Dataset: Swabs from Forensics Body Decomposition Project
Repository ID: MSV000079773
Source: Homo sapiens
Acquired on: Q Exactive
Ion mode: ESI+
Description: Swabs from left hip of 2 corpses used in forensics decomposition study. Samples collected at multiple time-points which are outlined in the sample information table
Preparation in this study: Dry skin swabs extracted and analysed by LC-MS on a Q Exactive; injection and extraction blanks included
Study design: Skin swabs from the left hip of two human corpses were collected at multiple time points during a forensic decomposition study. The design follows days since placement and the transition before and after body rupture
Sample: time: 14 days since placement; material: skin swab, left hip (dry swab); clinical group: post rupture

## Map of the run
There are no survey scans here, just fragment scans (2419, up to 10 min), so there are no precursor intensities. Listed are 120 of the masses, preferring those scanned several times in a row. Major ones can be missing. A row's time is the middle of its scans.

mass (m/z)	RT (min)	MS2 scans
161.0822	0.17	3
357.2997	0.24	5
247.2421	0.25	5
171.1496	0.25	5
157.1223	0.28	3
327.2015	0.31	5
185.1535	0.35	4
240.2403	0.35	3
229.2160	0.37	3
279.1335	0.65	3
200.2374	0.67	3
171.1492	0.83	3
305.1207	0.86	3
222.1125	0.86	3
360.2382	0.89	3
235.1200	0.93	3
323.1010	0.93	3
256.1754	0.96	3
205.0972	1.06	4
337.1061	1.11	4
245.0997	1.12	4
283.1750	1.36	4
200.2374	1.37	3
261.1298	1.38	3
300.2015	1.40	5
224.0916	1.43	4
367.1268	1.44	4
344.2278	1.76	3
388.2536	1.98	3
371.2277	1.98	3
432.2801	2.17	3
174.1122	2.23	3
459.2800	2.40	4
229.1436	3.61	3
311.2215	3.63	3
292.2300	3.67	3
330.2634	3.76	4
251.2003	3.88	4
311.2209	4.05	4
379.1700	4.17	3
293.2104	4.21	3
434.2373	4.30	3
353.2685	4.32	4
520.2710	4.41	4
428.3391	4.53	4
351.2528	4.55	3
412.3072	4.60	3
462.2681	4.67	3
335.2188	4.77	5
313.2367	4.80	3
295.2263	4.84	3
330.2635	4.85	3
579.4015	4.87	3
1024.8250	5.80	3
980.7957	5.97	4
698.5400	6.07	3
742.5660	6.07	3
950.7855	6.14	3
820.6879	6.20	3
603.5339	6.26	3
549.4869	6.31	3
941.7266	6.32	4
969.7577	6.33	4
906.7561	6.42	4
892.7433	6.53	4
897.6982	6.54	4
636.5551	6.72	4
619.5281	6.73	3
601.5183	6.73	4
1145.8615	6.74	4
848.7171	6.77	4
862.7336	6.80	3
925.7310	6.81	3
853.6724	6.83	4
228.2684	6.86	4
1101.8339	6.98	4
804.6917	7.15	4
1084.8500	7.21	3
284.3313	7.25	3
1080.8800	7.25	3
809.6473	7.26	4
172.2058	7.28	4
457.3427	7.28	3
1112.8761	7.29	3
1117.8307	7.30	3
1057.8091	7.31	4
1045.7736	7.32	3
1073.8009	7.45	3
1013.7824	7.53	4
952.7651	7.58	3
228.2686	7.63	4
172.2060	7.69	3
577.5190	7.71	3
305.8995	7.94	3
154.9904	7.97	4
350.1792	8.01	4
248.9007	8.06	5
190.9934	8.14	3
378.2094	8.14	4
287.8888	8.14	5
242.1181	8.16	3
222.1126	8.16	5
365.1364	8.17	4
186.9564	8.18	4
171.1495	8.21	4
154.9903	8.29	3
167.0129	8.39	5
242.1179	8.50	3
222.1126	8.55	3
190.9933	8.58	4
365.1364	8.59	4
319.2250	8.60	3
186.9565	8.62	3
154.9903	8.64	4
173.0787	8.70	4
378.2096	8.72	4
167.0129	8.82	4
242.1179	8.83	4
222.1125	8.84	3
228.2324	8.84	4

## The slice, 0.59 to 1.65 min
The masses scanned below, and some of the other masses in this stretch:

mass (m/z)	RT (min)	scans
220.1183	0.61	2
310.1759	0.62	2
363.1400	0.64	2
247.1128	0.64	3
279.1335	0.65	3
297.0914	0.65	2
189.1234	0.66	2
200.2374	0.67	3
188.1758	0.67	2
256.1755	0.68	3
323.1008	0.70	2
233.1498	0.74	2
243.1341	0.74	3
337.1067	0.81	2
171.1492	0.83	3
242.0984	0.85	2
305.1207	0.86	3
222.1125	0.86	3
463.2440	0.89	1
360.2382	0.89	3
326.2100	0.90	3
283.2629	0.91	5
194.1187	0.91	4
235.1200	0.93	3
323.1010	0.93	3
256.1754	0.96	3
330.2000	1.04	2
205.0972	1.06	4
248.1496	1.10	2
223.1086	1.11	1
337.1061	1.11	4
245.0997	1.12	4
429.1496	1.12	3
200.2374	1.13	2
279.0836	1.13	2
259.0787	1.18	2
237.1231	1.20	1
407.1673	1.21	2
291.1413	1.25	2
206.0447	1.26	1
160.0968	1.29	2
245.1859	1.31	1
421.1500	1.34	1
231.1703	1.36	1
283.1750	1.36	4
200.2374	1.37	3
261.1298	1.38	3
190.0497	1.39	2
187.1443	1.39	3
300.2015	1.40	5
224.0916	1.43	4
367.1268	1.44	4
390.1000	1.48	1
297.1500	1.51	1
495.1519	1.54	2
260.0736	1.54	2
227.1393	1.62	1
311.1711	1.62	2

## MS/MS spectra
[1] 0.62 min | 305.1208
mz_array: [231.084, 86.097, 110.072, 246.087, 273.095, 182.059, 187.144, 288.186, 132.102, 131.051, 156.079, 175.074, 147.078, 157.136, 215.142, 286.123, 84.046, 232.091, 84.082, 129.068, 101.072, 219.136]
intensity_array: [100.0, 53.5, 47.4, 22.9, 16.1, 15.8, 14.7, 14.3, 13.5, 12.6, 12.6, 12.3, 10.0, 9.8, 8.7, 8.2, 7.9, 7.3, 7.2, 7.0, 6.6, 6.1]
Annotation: Precursor loses CH4O to 273.095. Fragments with one fitting formula: 101.072 C4H9N2O+, 86.097 C5H12N+. Possible markers: 86.097 (leucine or isoleucine immonium).

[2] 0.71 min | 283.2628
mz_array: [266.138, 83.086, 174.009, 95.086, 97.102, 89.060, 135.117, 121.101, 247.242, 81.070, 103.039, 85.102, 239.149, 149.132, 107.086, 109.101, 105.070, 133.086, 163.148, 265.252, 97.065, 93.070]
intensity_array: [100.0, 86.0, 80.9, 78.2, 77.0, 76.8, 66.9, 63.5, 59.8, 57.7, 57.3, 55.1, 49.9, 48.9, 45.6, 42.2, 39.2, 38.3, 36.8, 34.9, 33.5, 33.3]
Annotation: Precursor loses 2 H2O to 247.242. Fragments with one fitting formula: 109.101 C8H13+, 97.102 C7H13+, 97.065 C6H9O+, 95.086 C7H11+, 89.060 C4H9O2+, 85.102 C6H13+, 83.086 C6H11+, 81.070 C6H9+. Possible markers: 89.060 (polyethylene glycol unit).

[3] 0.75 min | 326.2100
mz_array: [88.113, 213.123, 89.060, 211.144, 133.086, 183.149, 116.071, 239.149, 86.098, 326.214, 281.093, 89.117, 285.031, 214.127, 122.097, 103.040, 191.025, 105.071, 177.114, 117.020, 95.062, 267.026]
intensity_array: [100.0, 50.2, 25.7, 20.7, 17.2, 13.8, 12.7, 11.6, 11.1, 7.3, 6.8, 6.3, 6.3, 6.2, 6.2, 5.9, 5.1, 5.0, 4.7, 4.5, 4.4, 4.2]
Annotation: Fragments with one fitting formula: 122.097 C8H12N+, 116.071 C5H10NO2+, 89.060 C4H9O2+, 88.113 C5H14N+. Possible markers: 89.060 (polyethylene glycol unit).

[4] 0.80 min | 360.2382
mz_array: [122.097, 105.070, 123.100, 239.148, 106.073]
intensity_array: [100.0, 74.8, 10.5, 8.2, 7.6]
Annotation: Tentative composition C18H34NO6+. Estimated probability 0.78.
Peak assignments:
- 239.148 = C10H23O6+ (C8H11N lost)
- 105.070 = C8H9+

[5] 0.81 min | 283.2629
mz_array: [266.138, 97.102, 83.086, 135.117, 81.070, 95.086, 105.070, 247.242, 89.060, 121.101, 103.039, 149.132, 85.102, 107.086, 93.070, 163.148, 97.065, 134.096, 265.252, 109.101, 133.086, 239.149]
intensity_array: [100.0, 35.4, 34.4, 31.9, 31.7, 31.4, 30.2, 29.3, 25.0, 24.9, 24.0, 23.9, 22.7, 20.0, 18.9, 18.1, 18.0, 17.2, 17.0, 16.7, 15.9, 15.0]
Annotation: Composition C18H35O2+; not identified further. Estimated probability 1.00.
Peak assignments:
- 265.252 = C18H33O+ (H2O lost)
- 247.242 = C18H31+ (2 H2O lost)
- 149.132 = C11H17+
- 135.117 = C10H15+
- 109.101 = C8H13+ (C10H22O2 lost)
- 107.086 = C8H11+
- 105.070 = C8H9+
- 97.102 = C7H13+ (C11H22O2 lost)
- 97.065 = C6H9O+ (C12H26O lost)
- 95.086 = C7H11+ (C11H24O2 lost)
- 93.070 = C7H9+
- 85.102 = C6H13+ (C12H22O2 lost)
- 83.086 = C6H11+
- 81.070 = C6H9+

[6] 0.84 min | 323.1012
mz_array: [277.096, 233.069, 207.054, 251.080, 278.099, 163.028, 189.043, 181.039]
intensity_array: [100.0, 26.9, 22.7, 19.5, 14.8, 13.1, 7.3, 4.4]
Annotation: Reads as metal adduct ion. Estimated probability 0.51.

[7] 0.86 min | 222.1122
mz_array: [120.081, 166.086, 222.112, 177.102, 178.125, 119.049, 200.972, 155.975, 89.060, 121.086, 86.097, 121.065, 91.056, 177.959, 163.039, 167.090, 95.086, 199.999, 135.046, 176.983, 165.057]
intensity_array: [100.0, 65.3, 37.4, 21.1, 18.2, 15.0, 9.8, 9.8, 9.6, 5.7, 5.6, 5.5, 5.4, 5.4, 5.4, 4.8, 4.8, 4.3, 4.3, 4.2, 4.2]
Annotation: Likely formula C12H15NO3 ([M+H]+, ion C12H16NO3+). Estimated probability 0.95. Likely class: Carboxylic acids and derivatives.
Chance of each structure for C12H15NO3 [M+H]+:
- 3-phenyl-2-(propanoylamino)propanoic acid, CCC(=O)NC(Cc1ccccc1)C(=O)O, p=0.47
- not listed, p=0.53
Peak assignments:
- 222.112 = precursor
- 166.086 = C9H12NO2+ (C3H4O lost)
- 163.039 = C9H7O3+ (C3H9N lost)
- 121.065 = C8H9O+ (C4H7NO2 lost)
- 120.081 = C8H10N+ (C4H6O3 lost)
- 119.049 = C8H7O+ (C4H9NO2 lost)
- 95.086 = C7H11+ (C5H5NO3 lost)
- 86.097 = C5H12N+ (C7H4O3 lost)

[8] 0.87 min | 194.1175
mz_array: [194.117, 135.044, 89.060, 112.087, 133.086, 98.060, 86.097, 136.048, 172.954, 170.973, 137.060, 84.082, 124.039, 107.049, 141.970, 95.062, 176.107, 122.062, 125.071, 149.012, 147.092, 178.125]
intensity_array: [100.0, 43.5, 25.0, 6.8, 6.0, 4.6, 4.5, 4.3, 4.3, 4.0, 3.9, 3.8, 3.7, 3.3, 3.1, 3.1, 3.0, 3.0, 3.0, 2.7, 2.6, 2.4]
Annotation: Likely formula C11H15NO2 ([M+H]+, ion C11H16NO2+). Estimated probability 0.84.
Chance of each structure for C11H15NO2 [M+H]+:
- CNC(C)Cc1cccc(C(=O)O)c1 (in silico), p=0.10
- 4-[2-(methylamino)propyl]benzoic acid, CNC(C)Cc1ccc(C(=O)O)cc1, p=0.05
- 1,3-Benzodioxolylbutanamine, CCC(N)Cc1ccc2c(c1)OCO2, p=0.04
- not listed, p=0.81
Peak assignments:
- 194.117 = precursor
- 176.107 = C11H14NO+ (H2O lost)
- 137.060 = C8H9O2+ (C3H7N lost)
- 135.044 = C8H7O2+ (C3H9N lost)
- 124.039 = C6H6NO2+ (C5H10 lost)
- 107.049 = C7H7O+ (C4H9NO lost)
- 98.060 = C5H8NO+ (C6H8O lost)
- 86.097 = C5H12N+ (C6H4O2 lost)

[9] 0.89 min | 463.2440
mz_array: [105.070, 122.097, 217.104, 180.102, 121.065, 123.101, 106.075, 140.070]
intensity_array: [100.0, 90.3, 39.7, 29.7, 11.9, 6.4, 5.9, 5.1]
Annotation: Fragments with one fitting formula: 122.097 C8H12N+, 121.065 C8H9O+, 105.070 C8H9+.

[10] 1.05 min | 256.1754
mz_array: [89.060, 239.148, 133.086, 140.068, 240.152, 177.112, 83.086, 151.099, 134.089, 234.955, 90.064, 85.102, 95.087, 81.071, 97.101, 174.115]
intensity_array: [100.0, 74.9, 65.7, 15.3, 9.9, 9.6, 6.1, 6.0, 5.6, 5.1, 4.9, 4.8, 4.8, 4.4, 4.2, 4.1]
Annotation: [M+NH4]+ of C10H22O6; best candidate, uncertain: pentaethylene glycol, OCCOCCOCCOCCOCCO. Estimated probability 0.53.
Chance of each structure for C10H22O6 [M+NH4]+:
- pentaethylene glycol, OCCOCCOCCOCCOCCO, p=0.53
- not listed, p=0.47
Peak assignments:
- 239.148 = C10H23O6+ (NH3 lost)
- 177.112 = C8H17O4+
- 97.101 = C7H13+
- 89.060 = C4H9O2+
- 85.102 = C6H13+
- 83.086 = C6H11+

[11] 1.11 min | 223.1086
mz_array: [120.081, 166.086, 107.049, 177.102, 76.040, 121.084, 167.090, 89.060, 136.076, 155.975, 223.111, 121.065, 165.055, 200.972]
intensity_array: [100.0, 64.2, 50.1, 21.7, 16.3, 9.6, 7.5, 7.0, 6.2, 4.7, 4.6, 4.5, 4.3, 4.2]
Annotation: [M+H]+ of C11H14N2O3. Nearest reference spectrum Glycyl-L-phenylalanine, c1cccc(CC(NC(=O)CN)C(=O)O)c1; the fit is partial, so an isomer is as likely.
Peak assignments:
- 223.111 = precursor
- 177.102 = C10H13N2O+ (CH2O2 lost)
- 166.086 = C9H12NO2+ (C2H3NO lost)
- 165.055 = C9H9O3+ (C2H6N2 lost)
- 121.065 = C8H9O+ (C3H6N2O2 lost)
- 120.081 = C8H10N+ (C3H5NO3 lost)
- 107.049 = C7H7O+ (C4H8N2O2 lost)

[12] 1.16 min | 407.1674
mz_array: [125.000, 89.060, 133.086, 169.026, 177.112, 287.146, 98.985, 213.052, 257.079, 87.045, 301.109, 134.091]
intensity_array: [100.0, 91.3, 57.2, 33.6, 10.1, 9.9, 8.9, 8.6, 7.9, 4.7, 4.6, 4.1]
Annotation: Likely formula C14H31O11P ([M+H]+, ion C14H32O11P+). Estimated probability 0.99. Likely class: Organic phosphoric acids and derivatives.
Chance of each structure for C14H31O11P [M+H]+:
- O=P(O)(O)OCCOCCOCCOCCOCCOCCOCCO (in silico), p=0.20
- not listed, p=0.80
Peak assignments:
- 257.079 = C8H18O7P+ (C6H14O4 lost)
- 213.052 = C6H14O6P+ (C8H18O5 lost)
- 177.112 = C8H17O4+
- 169.026 = C4H10O5P+
- 125.000 = C2H6O4P+
- 98.985 = H4O4P+
- 89.060 = C4H9O2+

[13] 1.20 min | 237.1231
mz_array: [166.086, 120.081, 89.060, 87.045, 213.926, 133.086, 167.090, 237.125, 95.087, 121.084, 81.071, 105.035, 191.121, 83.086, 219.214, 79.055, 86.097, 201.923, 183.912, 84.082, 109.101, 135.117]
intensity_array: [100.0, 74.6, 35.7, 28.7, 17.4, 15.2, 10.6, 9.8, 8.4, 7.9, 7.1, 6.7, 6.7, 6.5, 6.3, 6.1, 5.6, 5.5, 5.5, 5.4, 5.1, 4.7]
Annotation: Likely formula C12H16N2O3 ([M+H]+, ion C12H17N2O3+). Estimated probability 0.96.
Chance of each structure for C12H16N2O3 [M+H]+:
- 2-[[2-(methylamino)acetyl]amino]-3-phenylpropanoic acid, CNCC(=O)NC(Cc1ccccc1)C(=O)O (in silico), p=0.19
- beta-Ala-Phe, NCCC(=O)NC(Cc1ccccc1)C(=O)O, p=0.04
- not listed, p=0.77
Peak assignments:
- 237.125 = precursor
- 166.086 = C9H12NO2+ (C3H5NO lost)
- 135.117 = C10H15+ (C2H2N2O3 lost)
- 120.081 = C8H10N+ (C4H7NO3 lost)
- 109.101 = C8H13+ (C4H4N2O3 lost)
- 87.045 = C4H7O2+ (C8H10N2O lost)
- 86.097 = C5H12N+ (C7H5NO3 lost)
- 83.086 = C6H11+ (C6H6N2O3 lost)
- 79.055 = C6H7+ (C6H10N2O3 lost)

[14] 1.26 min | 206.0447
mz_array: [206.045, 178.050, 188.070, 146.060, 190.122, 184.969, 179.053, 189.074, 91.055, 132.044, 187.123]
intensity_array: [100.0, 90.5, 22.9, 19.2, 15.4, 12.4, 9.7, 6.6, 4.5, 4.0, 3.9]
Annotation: Likely formula C10H7NO4 ([M+H]+, ion C10H8NO4+). Estimated probability 0.96.
Chance of each structure for C10H7NO4 [M+H]+:
- xanthurenic acid, O=C(O)c1cc(O)c2cccc(O)c2n1, p=0.19
- 6-hydroxykynurenic acid, O=C(O)c1cc(=O)c2cc(O)ccc2[nH]1, p=0.06
- not listed, p=0.75
Peak assignments:
- 206.045 = precursor
- 178.050 = C9H8NO3+ (CO lost)
- 132.044 = C8H6NO+ (C2H2O3 lost)
- 91.055 = C7H7+ (C3HNO4 lost)

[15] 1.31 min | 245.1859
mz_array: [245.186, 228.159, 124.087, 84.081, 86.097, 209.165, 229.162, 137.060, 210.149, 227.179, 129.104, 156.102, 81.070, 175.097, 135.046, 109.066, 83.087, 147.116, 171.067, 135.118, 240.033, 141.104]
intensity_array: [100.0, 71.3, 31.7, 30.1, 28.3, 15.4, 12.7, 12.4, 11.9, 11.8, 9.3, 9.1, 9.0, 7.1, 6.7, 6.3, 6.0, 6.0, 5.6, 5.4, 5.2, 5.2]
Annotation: Likely formula C12H24N2O3 ([M+H]+, ion C12H25N2O3+). Estimated probability 0.93.
Chance of each structure for C12H24N2O3 [M+H]+:
- NCCCCNC(=O)CCCCCCC(=O)O (in silico), p=0.15
- N-(6-aminohexanoyl)-6-aminohexanoic acid, NCCCCCC(=O)NCCCCCC(=O)O, p=0.04
- not listed, p=0.81
Peak assignments:
- 245.186 = precursor
- 228.159 = C12H22NO3+ (NH3 lost)
- 210.149 = C12H20NO2+ (H2O + NH3 lost)
- 209.165 = C12H21N2O+ (2 H2O lost)
- 156.102 = C8H14NO2+ (C4H11NO lost)
- 86.097 = C5H12N+ (C7H13NO3 lost)
- 84.081 = C5H10N+ (C7H15NO3 lost)
- 81.070 = C6H9+ (C6H16N2O3 lost)

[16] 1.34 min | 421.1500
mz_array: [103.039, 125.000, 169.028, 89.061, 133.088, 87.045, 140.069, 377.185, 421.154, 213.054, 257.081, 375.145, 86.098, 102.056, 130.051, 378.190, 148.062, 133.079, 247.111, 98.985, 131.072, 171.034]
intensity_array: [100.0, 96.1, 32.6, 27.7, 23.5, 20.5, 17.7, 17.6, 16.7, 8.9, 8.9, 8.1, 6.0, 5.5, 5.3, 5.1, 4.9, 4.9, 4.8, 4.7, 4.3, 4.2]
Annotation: Fragments with one fitting formula: 103.039 C4H7O3+, 102.056 C4H8NO2+.

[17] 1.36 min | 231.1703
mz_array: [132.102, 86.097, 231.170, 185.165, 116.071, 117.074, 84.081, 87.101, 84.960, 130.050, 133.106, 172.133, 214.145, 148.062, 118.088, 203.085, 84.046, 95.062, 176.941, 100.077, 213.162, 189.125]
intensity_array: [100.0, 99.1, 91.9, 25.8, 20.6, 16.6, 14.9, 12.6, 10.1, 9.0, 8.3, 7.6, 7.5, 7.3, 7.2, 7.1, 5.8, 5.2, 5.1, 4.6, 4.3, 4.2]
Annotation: Likely formula C11H22N2O3 ([M+H]+, ion C11H23N2O3+). Estimated probability 0.96. Likely class: Carboxylic acids and derivatives.
Chance of each structure for C11H22N2O3 [M+H]+:
- Valylleucine, CC(C)CC(NC(=O)C(N)C(C)C)C(=O)O, p=0.07
- ValylIsoleucine, CCC(C)C(NC(=O)C(N)C(C)C)C(=O)O, p=0.07
- Leucylvaline, CC(C)CC(N)C(=O)NC(C(=O)O)C(C)C, p=0.05
- CCCCNCC(=O)NC(C(=O)O)C(C)C, p=0.03
- 2-(5-aminopentanoylamino)-4-methylpentanoic acid, CC(C)CC(NC(=O)CCCCN)C(=O)O, p=0.03
- not listed, p=0.75
Peak assignments:
- 231.170 = precursor
- 214.145 = C11H20NO3+ (NH3 lost)
- 185.165 = C10H21N2O+ (CH2O2 lost)
- 172.133 = C9H18NO2+ (C2H5NO lost)
- 132.102 = C6H14NO2+ (C5H9NO lost)
- 130.050 = C5H8NO3+ (C6H15N lost)
- 116.071 = C5H10NO2+ (C6H13NO lost)
- 86.097 = C5H12N+ (C6H11NO3 lost)
- 84.081 = C5H10N+ (C6H13NO3 lost)

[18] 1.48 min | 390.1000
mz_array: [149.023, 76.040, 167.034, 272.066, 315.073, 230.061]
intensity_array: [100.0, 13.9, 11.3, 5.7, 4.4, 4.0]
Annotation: Tentative composition C19H20NO6S+. Estimated probability 0.55.
Peak assignments:
- 167.034 = C8H7O4+
- 149.023 = C8H5O3+
- 76.040 = C2H6NO2+

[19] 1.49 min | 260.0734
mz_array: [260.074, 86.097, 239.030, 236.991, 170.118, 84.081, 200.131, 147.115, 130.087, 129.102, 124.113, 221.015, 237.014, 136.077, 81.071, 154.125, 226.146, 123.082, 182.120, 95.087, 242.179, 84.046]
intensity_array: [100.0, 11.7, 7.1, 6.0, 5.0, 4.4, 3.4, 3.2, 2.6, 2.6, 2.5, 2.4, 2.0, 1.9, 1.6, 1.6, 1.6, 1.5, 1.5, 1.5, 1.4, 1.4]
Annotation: Fragments with one fitting formula: 130.087 C6H12NO2+.

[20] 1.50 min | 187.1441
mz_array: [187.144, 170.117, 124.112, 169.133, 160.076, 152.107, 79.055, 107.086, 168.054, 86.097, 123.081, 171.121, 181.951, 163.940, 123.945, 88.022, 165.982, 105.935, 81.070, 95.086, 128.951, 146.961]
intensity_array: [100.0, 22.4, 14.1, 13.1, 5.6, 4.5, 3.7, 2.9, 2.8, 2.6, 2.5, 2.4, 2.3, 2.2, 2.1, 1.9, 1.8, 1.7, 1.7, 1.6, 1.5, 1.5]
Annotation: Tentative composition C9H19N2O2+. Estimated probability 0.81.
Peak assignments:
- 187.144 = precursor
- 170.117 = C9H16NO2+ (NH3 lost)
- 169.133 = C9H17N2O+ (H2O lost)
- 152.107 = C9H14NO+ (H2O + NH3 lost)
- 124.112 = C8H14N+ (CH5NO2 lost)
- 123.081 = C8H11O+
- 107.086 = C8H11+
- 95.086 = C7H11+ (C2H8N2O2 lost)
- 86.097 = C5H12N+ (C4H7NO2 lost)
- 81.070 = C6H9+ (C3H10N2O2 lost)
- 79.055 = C6H7+

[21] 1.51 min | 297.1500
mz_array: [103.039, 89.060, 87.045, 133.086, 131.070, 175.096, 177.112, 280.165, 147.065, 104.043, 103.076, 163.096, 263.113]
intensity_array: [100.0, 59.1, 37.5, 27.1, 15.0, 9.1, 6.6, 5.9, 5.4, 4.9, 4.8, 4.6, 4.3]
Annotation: Probably not a sample metabolite as such: magnesium adduct ion, MgC10H24N3O4Na+. Estimated probability 0.57.

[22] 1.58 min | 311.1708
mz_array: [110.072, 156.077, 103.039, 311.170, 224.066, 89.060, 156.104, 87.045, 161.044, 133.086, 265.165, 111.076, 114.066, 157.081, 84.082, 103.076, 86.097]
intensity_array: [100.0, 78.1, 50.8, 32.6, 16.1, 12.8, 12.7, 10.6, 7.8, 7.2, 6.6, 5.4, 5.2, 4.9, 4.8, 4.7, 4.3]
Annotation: Likely formula C14H22N4O4 ([M+H]+, ion C14H23N4O4+). Estimated probability 0.95.
Chance of each structure for C14H22N4O4 [M+H]+:
- CC(C)CCNC(=O)CC(=O)NC(Cc1cnc[nH]1)C(=O)O (in silico), p=0.05
- CCCCCNC(=O)CC(=O)NC(Cc1cnc[nH]1)C(=O)O (in silico), p=0.05
- not listed, p=0.90
Peak assignments:
- 311.170 = precursor
- 265.165 = C13H21N4O2+ (CH2O2 lost)
- 224.066 = C9H10N3O4+ (C5H13N lost)
- 156.077 = C6H10N3O2+ (C8H13NO2 lost)
- 114.066 = C4H8N3O+ (C10H15NO3 lost)
- 110.072 = C5H8N3+
- 103.076 = C5H11O2+
- 103.039 = C4H7O3+
- 87.045 = C4H7O2+
- 86.097 = C5H12N+

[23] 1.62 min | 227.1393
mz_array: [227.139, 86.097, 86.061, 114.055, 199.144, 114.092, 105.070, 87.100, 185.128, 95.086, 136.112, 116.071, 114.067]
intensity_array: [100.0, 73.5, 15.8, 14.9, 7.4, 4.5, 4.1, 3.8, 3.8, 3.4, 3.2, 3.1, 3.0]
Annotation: Likely formula C11H18N2O3 ([M+H]+, ion C11H19N2O3+). Estimated probability 0.94.
Chance of each structure for C11H18N2O3 [M+H]+:
- CC(C)CC1NC(=O)C2C(O)CCN2C1=O, p=0.25
- cyclo(L-Leu-L-4-Hyp), CC(C)CC1NC(=O)C2CC(O)CN2C1=O, p=0.15
- CCC(C)C1NC(=O)C2CC(O)CN2C1=O, p=0.06
- CCC(C)C1NC(=O)C2C(O)CCN2C1=O, p=0.05
- CC(C)CC1N=C(O)C2CCC(O)N2C1=O, p=0.05
- not listed, p=0.44
Peak assignments:
- 227.139 = precursor
- 199.144 = C10H19N2O2+ (CO lost)
- 185.128 = C9H17N2O2+ (C2H2O lost)
- 136.112 = C9H14N+ (C2H5NO3 lost)
- 116.071 = C5H10NO2+ (C6H9NO lost)
- 114.092 = C6H12NO+ (C5H7NO2 lost)
- 114.055 = C5H8NO2+ (C6H11NO lost)
- 105.070 = C8H9+ (C3H10N2O3 lost)
- 95.086 = C7H11+ (C4H8N2O3 lost)
- 86.097 = C5H12N+ (C6H7NO3 lost)
- 86.061 = C4H8NO+ (C7H11NO2 lost)

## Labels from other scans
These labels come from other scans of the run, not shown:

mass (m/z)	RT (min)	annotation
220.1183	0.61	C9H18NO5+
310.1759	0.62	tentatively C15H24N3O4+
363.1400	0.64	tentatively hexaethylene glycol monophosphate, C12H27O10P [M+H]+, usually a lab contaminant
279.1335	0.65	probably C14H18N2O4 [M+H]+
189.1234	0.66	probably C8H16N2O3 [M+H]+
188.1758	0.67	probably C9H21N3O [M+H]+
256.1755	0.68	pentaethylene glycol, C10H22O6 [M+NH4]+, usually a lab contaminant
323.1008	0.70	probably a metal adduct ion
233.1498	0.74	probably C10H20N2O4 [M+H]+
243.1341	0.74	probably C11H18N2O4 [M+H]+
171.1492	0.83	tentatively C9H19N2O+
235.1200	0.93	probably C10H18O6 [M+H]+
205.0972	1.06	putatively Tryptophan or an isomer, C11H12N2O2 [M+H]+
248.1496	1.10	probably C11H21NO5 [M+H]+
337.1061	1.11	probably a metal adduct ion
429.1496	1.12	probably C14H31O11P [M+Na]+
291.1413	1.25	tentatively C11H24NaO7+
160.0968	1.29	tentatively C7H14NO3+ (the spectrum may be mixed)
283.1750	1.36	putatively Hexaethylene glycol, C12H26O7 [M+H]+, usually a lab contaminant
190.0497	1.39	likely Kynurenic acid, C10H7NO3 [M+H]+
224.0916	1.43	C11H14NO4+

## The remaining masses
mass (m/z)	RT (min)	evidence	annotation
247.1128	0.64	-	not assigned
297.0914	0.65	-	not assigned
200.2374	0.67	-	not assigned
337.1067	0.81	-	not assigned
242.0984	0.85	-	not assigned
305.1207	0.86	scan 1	not assigned
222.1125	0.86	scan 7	probably C12H15NO3 [M+H]+
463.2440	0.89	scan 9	not assigned
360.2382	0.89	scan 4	tentatively C18H34NO6+
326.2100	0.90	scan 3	not assigned
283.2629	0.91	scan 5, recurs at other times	C18H35O2+ (perhaps background, or a peak's tail)
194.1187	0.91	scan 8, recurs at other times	probably C11H15NO2 [M+H]+ (perhaps background, or a peak's tail)
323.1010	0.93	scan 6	probably a metal adduct ion
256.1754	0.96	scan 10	tentatively pentaethylene glycol, C10H22O6 [M+NH4]+, usually a lab contaminant
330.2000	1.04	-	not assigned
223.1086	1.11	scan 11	tentatively Glycyl-L-phenylalanine or an isomer, C11H14N2O3 [M+H]+
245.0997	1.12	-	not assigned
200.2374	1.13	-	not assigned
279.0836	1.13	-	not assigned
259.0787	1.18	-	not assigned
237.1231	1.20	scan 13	probably C12H16N2O3 [M+H]+
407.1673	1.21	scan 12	probably C14H31O11P [M+H]+
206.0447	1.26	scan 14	probably C10H7NO4 [M+H]+
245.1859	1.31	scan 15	probably C12H24N2O3 [M+H]+
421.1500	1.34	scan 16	not assigned
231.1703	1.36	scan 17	probably C11H22N2O3 [M+H]+
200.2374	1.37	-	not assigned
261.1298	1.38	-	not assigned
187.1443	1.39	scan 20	tentatively C9H19N2O2+
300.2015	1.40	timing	probably [M+NH4]+ of the molecule that gives 283.1750 (putatively Hexaethylene glycol), usually a lab contaminant
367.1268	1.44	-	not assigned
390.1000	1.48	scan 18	tentatively C19H20NO6S+
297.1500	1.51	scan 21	probably a magnesium adduct ion
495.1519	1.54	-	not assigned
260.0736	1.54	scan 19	not assigned
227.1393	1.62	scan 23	probably C11H18N2O3 [M+H]+
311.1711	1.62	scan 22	probably C14H22N4O4 [M+H]+

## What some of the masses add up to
- At 1.36 min, 2 masses probably come from one molecule, putatively Hexaethylene glycol (C12H26O7), usually a lab contaminant: 283.1750 [M+H]+ and 300.2015 [M+NH4]+.